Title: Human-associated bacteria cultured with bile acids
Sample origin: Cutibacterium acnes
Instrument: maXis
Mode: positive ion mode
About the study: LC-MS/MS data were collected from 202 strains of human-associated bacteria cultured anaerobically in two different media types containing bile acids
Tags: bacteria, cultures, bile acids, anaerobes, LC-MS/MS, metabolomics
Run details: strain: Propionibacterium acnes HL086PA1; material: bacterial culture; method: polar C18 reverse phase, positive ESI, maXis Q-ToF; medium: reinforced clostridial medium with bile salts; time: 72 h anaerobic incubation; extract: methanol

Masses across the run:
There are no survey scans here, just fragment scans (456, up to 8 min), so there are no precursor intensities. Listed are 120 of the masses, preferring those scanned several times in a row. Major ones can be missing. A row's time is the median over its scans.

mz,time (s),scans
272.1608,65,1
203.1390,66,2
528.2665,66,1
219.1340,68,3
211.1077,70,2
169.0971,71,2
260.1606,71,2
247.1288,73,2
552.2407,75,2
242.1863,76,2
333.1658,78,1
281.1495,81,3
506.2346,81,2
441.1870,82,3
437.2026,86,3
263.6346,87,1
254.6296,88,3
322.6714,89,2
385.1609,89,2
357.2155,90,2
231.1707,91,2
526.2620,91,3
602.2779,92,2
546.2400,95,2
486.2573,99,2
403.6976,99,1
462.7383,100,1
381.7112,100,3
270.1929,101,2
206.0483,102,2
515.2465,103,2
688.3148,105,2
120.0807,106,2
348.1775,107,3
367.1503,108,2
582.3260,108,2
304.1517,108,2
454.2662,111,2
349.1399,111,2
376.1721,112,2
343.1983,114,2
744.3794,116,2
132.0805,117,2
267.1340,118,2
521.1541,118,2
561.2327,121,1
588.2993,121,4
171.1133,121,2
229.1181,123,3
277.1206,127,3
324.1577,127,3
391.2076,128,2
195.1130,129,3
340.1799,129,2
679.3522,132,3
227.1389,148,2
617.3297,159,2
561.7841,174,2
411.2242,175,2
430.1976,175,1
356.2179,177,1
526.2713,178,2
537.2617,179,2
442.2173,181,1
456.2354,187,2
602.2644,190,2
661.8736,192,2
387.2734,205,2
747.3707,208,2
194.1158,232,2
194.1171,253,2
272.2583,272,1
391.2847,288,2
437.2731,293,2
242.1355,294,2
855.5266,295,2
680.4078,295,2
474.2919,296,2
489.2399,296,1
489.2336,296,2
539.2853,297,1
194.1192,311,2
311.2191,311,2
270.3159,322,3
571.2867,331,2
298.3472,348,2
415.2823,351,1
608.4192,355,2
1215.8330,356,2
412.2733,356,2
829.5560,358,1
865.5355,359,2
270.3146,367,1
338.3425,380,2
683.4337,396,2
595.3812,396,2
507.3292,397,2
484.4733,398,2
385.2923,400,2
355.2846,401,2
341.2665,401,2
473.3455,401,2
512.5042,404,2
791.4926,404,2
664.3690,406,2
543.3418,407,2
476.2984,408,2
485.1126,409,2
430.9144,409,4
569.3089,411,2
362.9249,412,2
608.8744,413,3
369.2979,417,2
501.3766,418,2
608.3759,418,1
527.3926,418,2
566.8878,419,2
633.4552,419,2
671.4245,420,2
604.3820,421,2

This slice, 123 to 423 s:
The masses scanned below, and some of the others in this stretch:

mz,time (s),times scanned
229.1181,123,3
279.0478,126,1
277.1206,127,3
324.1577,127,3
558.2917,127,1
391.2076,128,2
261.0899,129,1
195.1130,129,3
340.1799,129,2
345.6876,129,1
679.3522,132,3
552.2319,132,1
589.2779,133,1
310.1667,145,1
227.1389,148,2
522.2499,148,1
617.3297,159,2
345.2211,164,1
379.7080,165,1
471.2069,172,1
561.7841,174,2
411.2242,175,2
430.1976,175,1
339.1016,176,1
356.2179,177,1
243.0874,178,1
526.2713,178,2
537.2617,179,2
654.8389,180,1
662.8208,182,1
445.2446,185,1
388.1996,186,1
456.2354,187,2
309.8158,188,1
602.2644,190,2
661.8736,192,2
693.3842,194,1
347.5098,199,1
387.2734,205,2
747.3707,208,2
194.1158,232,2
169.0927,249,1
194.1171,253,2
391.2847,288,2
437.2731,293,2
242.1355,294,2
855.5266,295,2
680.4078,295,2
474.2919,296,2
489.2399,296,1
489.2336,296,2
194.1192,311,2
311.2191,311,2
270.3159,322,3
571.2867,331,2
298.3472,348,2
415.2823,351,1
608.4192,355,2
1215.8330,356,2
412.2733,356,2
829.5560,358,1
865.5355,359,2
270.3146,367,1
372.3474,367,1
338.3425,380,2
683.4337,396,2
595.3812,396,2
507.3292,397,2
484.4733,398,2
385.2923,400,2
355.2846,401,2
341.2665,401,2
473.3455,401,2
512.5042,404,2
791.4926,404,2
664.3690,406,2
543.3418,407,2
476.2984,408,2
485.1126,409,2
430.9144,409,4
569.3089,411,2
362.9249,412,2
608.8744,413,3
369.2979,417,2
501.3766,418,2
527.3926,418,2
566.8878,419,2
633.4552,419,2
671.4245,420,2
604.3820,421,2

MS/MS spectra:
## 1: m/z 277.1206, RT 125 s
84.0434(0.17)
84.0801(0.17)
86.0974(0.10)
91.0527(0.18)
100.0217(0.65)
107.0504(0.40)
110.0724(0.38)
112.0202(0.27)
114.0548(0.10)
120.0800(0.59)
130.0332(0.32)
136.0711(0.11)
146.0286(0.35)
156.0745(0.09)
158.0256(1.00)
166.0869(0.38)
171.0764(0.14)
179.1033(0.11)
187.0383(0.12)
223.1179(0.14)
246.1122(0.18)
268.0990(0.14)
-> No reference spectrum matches. No formula scored well. Fragments with one fitting formula: 120.0800 C8H10N+, 114.0548 C5H8NO2+, 84.0801 C5H10N+, 84.0434 C4H6NO+. Possible markers: 120.0800 (phenylalanine immonium), 84.0801 (lysine or pipecolate immonium), 84.0434 (glutamate or glutamine fragment).

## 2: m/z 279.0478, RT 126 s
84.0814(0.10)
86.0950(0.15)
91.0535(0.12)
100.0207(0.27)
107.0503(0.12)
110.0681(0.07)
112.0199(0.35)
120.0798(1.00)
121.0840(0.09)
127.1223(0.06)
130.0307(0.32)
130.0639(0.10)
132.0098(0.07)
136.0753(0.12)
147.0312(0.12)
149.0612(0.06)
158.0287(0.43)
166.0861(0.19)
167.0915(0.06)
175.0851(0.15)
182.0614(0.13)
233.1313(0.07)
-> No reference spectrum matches. No formula scored well. Fragments with one fitting formula: 91.0535 C7H7+.

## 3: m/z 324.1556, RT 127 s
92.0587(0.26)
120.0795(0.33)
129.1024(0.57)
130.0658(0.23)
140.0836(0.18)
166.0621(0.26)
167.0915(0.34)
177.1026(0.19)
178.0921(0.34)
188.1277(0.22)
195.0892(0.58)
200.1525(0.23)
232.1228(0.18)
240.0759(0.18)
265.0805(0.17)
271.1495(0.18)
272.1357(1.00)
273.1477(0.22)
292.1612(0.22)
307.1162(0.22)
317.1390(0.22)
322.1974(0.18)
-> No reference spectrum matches. Formula candidates: C15H22N3O5+, score 0.27. Precursor loses C3H9N to 265.0805. Fragments with one fitting formula: 129.1024 C6H13N2O+.

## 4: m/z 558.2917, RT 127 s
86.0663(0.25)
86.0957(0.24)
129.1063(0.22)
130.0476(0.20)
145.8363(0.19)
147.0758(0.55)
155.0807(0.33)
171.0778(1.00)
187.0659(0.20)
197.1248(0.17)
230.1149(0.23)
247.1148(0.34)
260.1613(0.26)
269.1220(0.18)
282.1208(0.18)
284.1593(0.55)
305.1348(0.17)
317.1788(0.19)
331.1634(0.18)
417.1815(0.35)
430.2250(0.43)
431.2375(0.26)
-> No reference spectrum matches. No formula scored well. Fragments with one fitting formula: 147.0758 C5H11N2O3+, 86.0957 C5H12N+. Possible markers: 86.0957 (leucine or isoleucine immonium).

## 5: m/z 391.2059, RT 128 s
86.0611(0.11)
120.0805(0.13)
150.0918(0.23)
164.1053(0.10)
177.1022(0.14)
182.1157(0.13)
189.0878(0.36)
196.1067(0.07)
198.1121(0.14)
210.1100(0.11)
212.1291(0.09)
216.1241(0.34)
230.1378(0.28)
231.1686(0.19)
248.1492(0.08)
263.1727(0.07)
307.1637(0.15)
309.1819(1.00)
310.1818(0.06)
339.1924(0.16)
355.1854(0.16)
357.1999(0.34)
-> Ion formula probably C17H31N2O8+. This scan alone may not settle the call.
Assigned peaks:
- 355.1854 = C17H27N2O6+ loss of 2 H2O
- 309.1819 = C16H25N2O4+
- 307.1637 = C16H23N2O4+
- 248.1492 = C11H22NO5+
- 231.1686 = C11H23N2O3+
- 230.1378 = C11H20NO4+
- 198.1121 = C10H16NO3+
- 177.1022 = C10H13N2O+
- 150.0918 = C9H12NO+
- 120.0805 = C8H10N+

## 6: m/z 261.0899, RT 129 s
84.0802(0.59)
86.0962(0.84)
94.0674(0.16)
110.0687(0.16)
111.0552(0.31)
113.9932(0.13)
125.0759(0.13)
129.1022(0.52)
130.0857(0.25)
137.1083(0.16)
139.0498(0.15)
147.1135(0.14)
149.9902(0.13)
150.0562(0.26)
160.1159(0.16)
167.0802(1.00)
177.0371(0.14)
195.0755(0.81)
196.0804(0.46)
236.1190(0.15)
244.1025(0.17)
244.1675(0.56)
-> Ion formula probably C10H17N2O4S+.
Assigned peaks:
- 195.0755 = C9H11N2O3+
- 167.0802 = C8H11N2O2+ loss of C2H6O2S
- 139.0498 = C6H7N2O2+
- 130.0857 = C6H12NO2+
- 129.1022 = C6H13N2O+
- 111.0552 = C5H7N2O+
- 86.0962 = C5H12N+
- 84.0802 = C5H10N+

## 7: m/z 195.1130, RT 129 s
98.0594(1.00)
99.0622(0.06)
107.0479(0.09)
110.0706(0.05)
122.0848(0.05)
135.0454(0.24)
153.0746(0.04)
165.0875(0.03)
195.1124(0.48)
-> Composition C10H15N2O2+; not identified further. This scan alone may not settle the call.
Assigned peaks:
- 195.1124 = C10H15N2O2+ (precursor)
- 107.0479 = C7H7O+ loss of C3H8N2O
- 98.0594 = C5H8NO+ loss of C5H7NO

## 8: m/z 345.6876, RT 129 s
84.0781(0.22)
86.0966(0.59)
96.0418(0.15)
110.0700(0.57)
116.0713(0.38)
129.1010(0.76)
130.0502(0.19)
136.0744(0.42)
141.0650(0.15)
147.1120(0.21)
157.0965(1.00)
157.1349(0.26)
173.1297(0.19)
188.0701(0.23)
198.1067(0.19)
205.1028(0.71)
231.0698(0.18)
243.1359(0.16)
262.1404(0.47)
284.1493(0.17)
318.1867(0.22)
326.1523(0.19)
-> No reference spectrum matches. No formula scored well. Fragments with one fitting formula: 141.0650 C6H9N2O2+, 130.0502 C5H8NO3+, 86.0966 C5H12N+. Possible markers: 86.0966 (leucine or isoleucine immonium).

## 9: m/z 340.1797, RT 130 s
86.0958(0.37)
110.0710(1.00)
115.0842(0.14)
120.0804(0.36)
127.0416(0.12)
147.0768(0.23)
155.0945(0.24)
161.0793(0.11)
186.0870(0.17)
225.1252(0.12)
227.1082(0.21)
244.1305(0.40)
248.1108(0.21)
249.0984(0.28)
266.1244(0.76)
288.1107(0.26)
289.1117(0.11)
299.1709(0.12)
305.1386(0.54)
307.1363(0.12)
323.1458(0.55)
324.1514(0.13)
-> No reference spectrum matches. No formula scored well. Fragments with one fitting formula: 120.0804 C8H10N+, 86.0958 C5H12N+. Possible markers: 120.0804 (phenylalanine immonium), 86.0958 (leucine or isoleucine immonium).

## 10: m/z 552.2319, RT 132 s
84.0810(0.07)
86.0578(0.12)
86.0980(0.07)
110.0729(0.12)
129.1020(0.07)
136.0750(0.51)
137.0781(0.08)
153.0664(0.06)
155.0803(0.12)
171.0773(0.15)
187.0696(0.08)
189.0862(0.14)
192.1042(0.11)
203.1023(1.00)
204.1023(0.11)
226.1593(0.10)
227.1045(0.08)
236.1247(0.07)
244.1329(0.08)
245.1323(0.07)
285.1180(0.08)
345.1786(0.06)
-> Ion C24H34N5O10+, likely [M+H]+ of C24H33N5O10; structure open. This scan alone may not settle the call.
Assigned peaks:
- 245.1323 = C19H17+
- 244.1329 = C15H18NO2+
- 226.1593 = C16H20N+
- 204.1023 = C12H14NO2+
- 203.1023 = C8H15N2O4+
- 189.0862 = C7H13N2O4+
- 155.0803 = C7H11N2O2+
- 153.0664 = C7H9N2O2+
- 136.0750 = C8H10NO+
- 129.1020 = C6H13N2O+
- 84.0810 = C5H10N+
Structure candidates for C24H33N5O10 [M+H]+, most likely first:
- 0.44 CC(NC(=O)C(N)CC(=O)O)C(=O)NC(Cc1ccc(O)cc1)C(=O)N1CCCC1C(=O)NC(CO)C(=O)O
- 0.56 other

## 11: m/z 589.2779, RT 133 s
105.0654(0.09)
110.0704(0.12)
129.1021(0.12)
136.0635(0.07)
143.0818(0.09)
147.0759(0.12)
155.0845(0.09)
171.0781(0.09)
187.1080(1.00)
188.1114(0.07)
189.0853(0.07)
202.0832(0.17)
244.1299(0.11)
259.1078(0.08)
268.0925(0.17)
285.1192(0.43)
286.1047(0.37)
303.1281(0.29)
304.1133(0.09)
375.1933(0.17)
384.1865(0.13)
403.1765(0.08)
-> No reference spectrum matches. No formula scored well. Fragments with one fitting formula: 155.0845 C12H11+, 147.0759 C5H11N2O3+, 129.1021 C6H13N2O+, 110.0704 C5H8N3+, 105.0654 C3H9N2O2+.

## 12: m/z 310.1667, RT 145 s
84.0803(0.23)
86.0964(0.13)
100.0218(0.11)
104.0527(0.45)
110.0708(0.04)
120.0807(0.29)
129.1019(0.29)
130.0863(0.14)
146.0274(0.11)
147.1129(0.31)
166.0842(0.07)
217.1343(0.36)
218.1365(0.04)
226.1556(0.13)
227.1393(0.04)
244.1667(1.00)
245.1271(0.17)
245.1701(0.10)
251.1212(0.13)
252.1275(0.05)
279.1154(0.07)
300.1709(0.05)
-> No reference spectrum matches. No formula scored well. Fragments with one fitting formula: 130.0863 C6H12NO2+, 120.0807 C8H10N+, 86.0964 C5H12N+, 84.0803 C5H10N+. Possible markers: 120.0807 (phenylalanine immonium), 84.0803 (lysine or pipecolate immonium).

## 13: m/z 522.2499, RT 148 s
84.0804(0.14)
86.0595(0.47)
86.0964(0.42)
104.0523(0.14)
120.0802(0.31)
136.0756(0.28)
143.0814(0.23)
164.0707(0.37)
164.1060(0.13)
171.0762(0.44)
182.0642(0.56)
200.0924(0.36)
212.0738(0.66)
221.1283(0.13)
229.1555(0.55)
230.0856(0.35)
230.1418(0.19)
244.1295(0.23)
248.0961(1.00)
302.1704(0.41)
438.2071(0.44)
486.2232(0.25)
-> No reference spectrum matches. No formula scored well. Fragments with one fitting formula: 136.0756 C8H10NO+, 120.0802 C8H10N+, 86.0964 C5H12N+, 86.0595 C4H8NO+, 84.0804 C5H10N+. Possible markers: 136.0756 (tyrosine immonium), 120.0802 (phenylalanine immonium), 86.0964 (leucine or isoleucine immonium).

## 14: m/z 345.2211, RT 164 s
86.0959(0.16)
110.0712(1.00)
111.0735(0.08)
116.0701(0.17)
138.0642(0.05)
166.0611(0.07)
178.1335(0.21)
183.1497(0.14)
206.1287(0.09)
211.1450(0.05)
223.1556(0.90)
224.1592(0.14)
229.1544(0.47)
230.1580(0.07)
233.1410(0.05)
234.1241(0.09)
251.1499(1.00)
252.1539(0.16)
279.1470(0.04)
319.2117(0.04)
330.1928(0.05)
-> Likely magnesium adduct ion: MgC13H34N2O5Na+.

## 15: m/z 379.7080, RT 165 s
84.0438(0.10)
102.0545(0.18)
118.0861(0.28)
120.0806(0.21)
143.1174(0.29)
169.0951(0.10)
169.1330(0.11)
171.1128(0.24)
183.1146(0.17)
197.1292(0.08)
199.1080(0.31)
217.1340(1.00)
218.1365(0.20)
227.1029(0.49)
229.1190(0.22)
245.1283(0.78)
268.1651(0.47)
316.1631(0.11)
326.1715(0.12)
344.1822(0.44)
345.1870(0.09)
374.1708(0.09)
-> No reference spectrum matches. No formula scored well. Fragments with one fitting formula: 120.0806 C8H10N+, 118.0861 C5H12NO2+, 102.0545 C4H8NO2+, 84.0438 C4H6NO+. Possible markers: 120.0806 (phenylalanine immonium).

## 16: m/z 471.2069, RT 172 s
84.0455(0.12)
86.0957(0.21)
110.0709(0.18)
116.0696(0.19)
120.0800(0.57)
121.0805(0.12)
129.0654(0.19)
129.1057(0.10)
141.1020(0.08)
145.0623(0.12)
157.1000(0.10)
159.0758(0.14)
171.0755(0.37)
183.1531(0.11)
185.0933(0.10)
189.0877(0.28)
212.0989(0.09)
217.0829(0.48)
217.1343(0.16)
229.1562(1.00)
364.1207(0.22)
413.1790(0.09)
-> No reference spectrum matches. No formula scored well. Fragments with one fitting formula: 171.0755 C7H11N2O3+, 159.0758 C6H11N2O3+, 157.1000 C12H13+, 141.1020 C7H13N2O+, 129.0654 C5H9N2O2+, 120.0800 C8H10N+, 116.0696 C5H10NO2+, 86.0957 C5H12N+. Possible markers: 120.0800 (phenylalanine immonium), 86.0957 (leucine or isoleucine immonium).

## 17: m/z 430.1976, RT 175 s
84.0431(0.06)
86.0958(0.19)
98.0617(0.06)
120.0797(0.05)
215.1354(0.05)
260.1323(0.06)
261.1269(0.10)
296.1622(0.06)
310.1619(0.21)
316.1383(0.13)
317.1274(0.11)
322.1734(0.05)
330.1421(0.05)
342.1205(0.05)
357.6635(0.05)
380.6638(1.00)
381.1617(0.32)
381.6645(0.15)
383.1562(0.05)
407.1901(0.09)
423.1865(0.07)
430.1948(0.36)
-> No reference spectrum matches. No formula scored well. Fragments with one fitting formula: 120.0797 C8H10N+, 86.0958 C5H12N+. Possible markers: 86.0958 (leucine or isoleucine immonium).

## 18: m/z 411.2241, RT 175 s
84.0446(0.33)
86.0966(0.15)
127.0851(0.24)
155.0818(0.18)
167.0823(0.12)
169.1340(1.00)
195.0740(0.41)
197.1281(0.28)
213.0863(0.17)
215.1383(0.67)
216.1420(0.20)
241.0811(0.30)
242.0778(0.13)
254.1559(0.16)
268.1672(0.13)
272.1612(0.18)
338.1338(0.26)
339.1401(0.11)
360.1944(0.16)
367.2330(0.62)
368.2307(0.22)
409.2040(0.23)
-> Ion formula probably C19H31N4O6+. This scan alone may not settle the call.
Assigned peaks:
- 367.2330 = C18H31N4O4+ loss of CO2
- 338.1338 = C15H20N3O6+ loss of C4H11N
- 241.0811 = C10H13N2O5+
- 215.1383 = C10H19N2O3+
- 213.0863 = C9H13N2O4+
- 197.1281 = C10H17N2O2+
- 169.1340 = C9H17N2O+
- 155.0818 = C7H11N2O2+
- 86.0966 = C5H12N+
- 84.0446 = C4H6NO+

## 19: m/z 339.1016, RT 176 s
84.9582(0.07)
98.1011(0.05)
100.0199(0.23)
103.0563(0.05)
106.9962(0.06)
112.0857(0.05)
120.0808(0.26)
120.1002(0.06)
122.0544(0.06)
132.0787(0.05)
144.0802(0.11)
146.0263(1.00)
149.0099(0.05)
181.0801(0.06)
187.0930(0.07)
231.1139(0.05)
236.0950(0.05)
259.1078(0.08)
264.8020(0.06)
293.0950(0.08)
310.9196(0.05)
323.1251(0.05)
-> Ion formula probably C15H19N2O5S+.
Assigned peaks:
- 293.0950 = C14H17N2O3S+ loss of CH2O2
- 259.1078 = C14H15N2O3+ loss of CH4O2S
- 146.0263 = C5H8NO2S+
- 144.0802 = C10H10N+
- 120.0808 = C8H10N+
- 103.0563 = C5H11S+

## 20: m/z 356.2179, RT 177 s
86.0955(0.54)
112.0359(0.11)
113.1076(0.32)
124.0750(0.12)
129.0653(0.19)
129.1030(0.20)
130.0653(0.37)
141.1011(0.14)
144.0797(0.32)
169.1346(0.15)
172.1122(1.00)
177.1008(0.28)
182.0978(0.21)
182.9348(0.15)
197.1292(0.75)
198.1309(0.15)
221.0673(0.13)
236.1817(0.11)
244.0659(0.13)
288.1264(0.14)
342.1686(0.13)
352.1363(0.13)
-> Ion formula probably C17H30N3O5+.
Assigned peaks:
- 177.1008 = C10H13N2O+
- 172.1122 = C12H14N+
- 144.0797 = C10H10N+
- 141.1011 = C7H13N2O+
- 130.0653 = C9H8N+
- 129.0653 = C5H9N2O2+
- 124.0750 = C7H10NO+
- 113.1076 = C6H13N2+
- 86.0955 = C5H12N+

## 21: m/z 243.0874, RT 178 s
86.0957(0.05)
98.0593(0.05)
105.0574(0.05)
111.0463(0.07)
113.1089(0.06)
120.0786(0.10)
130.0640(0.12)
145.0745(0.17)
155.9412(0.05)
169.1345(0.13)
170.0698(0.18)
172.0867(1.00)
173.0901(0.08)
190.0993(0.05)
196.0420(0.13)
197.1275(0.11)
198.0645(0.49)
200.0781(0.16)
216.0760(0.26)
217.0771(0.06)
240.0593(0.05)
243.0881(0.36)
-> [M+H]+ of C12H10N4O2; best candidate, uncertain: lumichrome, Cc1cc2nc3[nH]c(=O)[nH]c(=O)c3nc2cc1C. This scan alone may not settle the call.
Assigned peaks:
- 243.0881 = C12H11N4O2+ (precursor)
- 216.0760 = C11H10N3O2+ loss of HCN
- 198.0645 = C11H8N3O+ loss of CH3NO
- 172.0867 = C10H10N3+ loss of C2HNO2
- 130.0640 = C9H8N+
Structure candidates for C12H10N4O2 [M+H]+, most likely first:
- 0.52 lumichrome, Cc1cc2nc3[nH]c(=O)[nH]c(=O)c3nc2cc1C
- 0.48 other

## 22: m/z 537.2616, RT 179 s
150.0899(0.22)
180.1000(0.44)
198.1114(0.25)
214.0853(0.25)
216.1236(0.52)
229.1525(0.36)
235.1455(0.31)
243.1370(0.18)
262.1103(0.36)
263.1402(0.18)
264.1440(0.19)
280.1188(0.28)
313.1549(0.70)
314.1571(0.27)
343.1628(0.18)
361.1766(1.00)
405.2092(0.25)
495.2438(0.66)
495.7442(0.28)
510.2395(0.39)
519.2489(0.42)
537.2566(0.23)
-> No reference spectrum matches. No formula scored well. Precursor loses H2O to 519.2489.

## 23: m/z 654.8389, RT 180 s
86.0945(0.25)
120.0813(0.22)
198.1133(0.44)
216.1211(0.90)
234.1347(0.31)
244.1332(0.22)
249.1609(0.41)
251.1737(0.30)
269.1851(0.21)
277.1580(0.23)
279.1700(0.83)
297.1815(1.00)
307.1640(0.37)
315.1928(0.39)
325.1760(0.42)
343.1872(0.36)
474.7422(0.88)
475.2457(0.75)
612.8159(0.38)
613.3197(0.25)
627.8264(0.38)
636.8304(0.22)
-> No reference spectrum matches. No formula scored well. Precursor loses HCN to 627.8264. Fragments with one fitting formula: 120.0813 C8H10N+. Possible markers: 120.0813 (phenylalanine immonium).

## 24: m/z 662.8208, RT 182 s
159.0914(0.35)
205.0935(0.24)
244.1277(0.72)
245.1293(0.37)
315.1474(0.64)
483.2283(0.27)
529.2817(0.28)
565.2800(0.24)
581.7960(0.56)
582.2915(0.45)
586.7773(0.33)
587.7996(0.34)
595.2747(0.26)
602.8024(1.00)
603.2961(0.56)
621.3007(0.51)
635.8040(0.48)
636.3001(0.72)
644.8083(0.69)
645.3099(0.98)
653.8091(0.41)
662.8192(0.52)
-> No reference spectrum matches. No formula scored well. Precursor loses H2O to 644.8083. Fragments with one fitting formula: 159.0914 C10H11N2+. Possible markers: 159.0914 (tryptophan immonium).

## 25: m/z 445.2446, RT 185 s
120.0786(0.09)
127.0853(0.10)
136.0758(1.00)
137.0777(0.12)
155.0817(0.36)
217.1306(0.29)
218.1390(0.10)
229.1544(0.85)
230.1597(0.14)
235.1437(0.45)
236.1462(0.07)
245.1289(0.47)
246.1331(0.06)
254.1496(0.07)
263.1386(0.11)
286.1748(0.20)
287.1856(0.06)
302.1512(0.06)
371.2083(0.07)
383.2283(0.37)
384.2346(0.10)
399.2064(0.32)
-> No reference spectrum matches. Formula candidates: C23H33N4O5+, score 0.11. Fragments with one fitting formula: 136.0758 C8H10NO+. Possible markers: 136.0758 (tyrosine immonium).

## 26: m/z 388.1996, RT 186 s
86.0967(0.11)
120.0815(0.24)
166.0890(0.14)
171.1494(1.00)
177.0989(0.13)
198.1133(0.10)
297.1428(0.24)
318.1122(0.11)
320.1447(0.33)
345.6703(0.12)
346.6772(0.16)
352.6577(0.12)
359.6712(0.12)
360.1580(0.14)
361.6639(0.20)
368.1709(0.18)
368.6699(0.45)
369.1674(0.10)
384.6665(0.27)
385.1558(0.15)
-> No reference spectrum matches. No formula scored well. Fragments with one fitting formula: 171.1494 C9H19N2O+, 86.0967 C5H12N+.

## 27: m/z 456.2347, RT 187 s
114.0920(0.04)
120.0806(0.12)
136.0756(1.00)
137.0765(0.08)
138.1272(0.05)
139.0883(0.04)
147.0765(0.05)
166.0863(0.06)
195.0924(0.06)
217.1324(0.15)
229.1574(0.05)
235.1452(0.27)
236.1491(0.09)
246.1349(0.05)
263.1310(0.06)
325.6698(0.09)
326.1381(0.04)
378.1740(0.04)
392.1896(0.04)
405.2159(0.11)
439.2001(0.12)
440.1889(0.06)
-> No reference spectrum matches. No formula scored well. Fragments with one fitting formula: 136.0756 C8H10NO+, 120.0806 C8H10N+. Possible markers: 136.0756 (tyrosine immonium).

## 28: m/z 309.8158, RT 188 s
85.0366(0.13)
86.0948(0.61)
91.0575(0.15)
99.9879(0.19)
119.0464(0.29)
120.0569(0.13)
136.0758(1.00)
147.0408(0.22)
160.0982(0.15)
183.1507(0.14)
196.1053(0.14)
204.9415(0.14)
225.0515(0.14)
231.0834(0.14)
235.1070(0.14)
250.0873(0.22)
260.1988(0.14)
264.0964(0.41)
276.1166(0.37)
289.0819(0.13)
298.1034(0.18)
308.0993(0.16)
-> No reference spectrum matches. No formula scored well.

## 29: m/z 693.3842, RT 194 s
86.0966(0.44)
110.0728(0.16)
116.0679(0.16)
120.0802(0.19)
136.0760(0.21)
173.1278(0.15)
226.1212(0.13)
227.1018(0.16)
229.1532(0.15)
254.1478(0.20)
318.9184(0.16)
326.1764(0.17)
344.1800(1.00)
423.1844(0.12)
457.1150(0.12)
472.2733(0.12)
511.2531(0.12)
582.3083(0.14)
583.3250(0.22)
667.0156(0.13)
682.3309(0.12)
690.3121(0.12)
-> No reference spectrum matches. No formula scored well. Fragments with one fitting formula: 136.0760 C8H10NO+, 120.0802 C8H10N+, 86.0966 C5H12N+. Possible markers: 136.0760 (tyrosine immonium), 120.0802 (phenylalanine immonium), 86.0966 (leucine or isoleucine immonium).

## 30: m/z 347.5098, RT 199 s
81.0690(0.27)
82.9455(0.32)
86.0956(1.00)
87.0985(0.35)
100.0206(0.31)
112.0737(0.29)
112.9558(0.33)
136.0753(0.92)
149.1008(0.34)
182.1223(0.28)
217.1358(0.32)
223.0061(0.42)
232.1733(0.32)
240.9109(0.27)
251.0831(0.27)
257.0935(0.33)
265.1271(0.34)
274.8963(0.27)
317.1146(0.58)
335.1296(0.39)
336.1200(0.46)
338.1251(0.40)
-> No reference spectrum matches. No formula scored well. Fragments with one fitting formula: 86.0956 C5H12N+, 81.0690 C6H9+. Possible markers: 86.0956 (leucine or isoleucine immonium).

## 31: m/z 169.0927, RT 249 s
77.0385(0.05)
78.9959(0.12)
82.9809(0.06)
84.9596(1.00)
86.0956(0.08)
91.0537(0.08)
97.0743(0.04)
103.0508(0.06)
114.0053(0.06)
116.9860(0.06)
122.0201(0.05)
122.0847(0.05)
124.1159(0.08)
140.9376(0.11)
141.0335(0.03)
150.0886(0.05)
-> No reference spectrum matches. No formula scored well. Fragments with one fitting formula: 86.0956 C5H12N+.

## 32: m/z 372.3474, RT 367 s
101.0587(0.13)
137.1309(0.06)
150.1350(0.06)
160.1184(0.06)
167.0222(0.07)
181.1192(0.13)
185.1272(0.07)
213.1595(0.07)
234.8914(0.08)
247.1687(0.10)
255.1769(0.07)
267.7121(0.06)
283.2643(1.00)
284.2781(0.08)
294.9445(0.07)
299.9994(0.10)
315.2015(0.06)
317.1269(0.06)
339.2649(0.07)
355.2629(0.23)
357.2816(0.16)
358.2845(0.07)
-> Ion formula probably C22H46NO3+.

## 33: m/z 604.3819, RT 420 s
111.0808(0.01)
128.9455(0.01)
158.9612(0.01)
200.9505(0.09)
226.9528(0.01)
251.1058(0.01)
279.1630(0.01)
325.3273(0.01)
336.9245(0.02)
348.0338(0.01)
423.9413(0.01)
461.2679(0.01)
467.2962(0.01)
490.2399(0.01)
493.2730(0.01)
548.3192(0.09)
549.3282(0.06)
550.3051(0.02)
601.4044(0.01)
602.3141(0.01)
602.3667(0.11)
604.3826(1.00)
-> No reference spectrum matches. No formula scored well. Precursor loses C4H8 to 548.3192. Fragments with one fitting formula: 111.0808 C7H11O+.

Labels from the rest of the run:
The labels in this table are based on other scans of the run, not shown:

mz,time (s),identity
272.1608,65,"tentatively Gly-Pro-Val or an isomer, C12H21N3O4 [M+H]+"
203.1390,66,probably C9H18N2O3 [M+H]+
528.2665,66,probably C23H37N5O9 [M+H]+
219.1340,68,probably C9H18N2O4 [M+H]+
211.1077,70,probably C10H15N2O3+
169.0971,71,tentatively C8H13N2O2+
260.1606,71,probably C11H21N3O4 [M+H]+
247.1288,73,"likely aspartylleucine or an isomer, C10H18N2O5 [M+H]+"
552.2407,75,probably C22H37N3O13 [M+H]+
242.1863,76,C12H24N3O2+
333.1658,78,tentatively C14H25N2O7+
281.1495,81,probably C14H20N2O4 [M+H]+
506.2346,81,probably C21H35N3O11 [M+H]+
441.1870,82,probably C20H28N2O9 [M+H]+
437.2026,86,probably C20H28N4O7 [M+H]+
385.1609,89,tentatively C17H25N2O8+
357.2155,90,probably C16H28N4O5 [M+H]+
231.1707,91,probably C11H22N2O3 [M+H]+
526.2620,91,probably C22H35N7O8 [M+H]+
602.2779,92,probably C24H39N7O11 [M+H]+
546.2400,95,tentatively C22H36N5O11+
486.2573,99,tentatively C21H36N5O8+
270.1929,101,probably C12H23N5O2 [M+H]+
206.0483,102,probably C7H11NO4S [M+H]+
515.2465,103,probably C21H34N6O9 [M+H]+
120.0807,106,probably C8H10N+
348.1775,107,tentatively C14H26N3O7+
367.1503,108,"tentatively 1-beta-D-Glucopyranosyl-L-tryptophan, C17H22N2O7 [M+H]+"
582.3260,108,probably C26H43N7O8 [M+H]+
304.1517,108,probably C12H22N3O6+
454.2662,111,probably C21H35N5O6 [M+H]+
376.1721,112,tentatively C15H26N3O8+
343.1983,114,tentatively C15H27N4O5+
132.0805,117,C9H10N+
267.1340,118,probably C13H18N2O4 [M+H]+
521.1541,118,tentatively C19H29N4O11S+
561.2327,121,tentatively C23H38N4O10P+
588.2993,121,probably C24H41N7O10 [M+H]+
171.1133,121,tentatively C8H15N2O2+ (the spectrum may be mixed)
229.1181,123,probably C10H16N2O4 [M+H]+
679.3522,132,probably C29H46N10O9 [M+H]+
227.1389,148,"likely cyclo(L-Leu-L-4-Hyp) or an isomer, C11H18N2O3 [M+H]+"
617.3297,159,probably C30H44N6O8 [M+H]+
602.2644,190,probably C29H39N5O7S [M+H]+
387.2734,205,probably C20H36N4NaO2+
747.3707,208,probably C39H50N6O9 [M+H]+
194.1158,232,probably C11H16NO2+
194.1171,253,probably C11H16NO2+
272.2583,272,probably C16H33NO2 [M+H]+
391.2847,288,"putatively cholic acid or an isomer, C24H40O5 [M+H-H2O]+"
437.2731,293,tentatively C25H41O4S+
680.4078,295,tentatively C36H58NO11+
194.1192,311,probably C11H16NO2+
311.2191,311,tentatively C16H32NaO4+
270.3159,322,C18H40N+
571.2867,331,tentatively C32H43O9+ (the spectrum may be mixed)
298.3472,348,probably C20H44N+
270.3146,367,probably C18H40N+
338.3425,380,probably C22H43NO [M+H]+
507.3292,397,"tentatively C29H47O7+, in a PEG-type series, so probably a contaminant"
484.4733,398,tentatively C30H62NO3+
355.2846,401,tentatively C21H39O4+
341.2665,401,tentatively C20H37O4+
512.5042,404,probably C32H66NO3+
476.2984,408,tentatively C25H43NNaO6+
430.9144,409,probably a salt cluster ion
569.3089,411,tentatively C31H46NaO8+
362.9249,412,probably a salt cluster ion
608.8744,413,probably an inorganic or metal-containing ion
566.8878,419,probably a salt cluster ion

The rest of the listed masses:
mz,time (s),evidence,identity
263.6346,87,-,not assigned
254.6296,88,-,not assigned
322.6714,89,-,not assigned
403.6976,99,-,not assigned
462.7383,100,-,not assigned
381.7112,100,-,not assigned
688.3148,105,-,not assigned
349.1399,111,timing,probably [M+H-H2O]+ of the molecule that gives 367.1503 (tentatively 1-beta-D-Glucopyranosyl-L-tryptophan)
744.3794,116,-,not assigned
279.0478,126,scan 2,not assigned
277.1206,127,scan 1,not assigned
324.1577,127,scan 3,not assigned
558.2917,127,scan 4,not assigned
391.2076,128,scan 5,tentatively C17H31N2O8+
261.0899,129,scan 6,tentatively C10H17N2O4S+
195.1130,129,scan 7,probably C10H15N2O2+
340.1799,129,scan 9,not assigned
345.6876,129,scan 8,not assigned
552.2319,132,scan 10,probably C24H33N5O10 [M+H]+
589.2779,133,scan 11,not assigned
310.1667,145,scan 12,not assigned
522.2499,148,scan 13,not assigned
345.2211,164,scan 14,probably a magnesium adduct ion
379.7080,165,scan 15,not assigned
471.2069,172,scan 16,not assigned
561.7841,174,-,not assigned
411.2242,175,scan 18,tentatively C19H31N4O6+
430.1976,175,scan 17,not assigned
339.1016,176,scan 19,tentatively C15H19N2O5S+
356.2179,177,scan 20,tentatively C17H30N3O5+
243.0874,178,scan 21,"tentatively lumichrome, C12H10N4O2 [M+H]+"
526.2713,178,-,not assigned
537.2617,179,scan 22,not assigned
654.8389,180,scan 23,not assigned
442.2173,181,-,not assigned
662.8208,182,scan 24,not assigned
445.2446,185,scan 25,not assigned
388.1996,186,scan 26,not assigned
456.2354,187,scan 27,not assigned
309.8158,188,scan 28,not assigned
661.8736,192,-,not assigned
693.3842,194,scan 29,not assigned
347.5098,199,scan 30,not assigned
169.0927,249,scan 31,not assigned
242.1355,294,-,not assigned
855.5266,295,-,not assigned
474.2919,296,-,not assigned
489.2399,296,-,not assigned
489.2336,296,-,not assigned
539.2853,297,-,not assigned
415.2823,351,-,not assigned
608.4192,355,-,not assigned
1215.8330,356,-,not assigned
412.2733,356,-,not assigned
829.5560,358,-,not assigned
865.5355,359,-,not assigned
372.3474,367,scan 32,tentatively C22H46NO3+
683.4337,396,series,"likely a PEG-type polymer or detergent, one of a series with steps of C2H4O"
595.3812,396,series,"likely a PEG-type polymer or detergent, one of a series with steps of C2H4O"
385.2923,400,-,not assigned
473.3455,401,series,"likely a PEG-type polymer or detergent, one of a series with steps of C2H4O"
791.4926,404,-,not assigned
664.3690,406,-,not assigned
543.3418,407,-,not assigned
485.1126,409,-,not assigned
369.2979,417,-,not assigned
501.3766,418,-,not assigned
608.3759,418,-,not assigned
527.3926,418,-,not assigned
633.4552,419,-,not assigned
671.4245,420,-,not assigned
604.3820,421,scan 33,not assigned

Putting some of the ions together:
- At 108 s, 2 masses probably come from one molecule, tentatively 1-beta-D-Glucopyranosyl-L-tryptophan (C17H22N2O7): 367.1503 [M+H]+ and 349.1399 [M+H-H2O]+.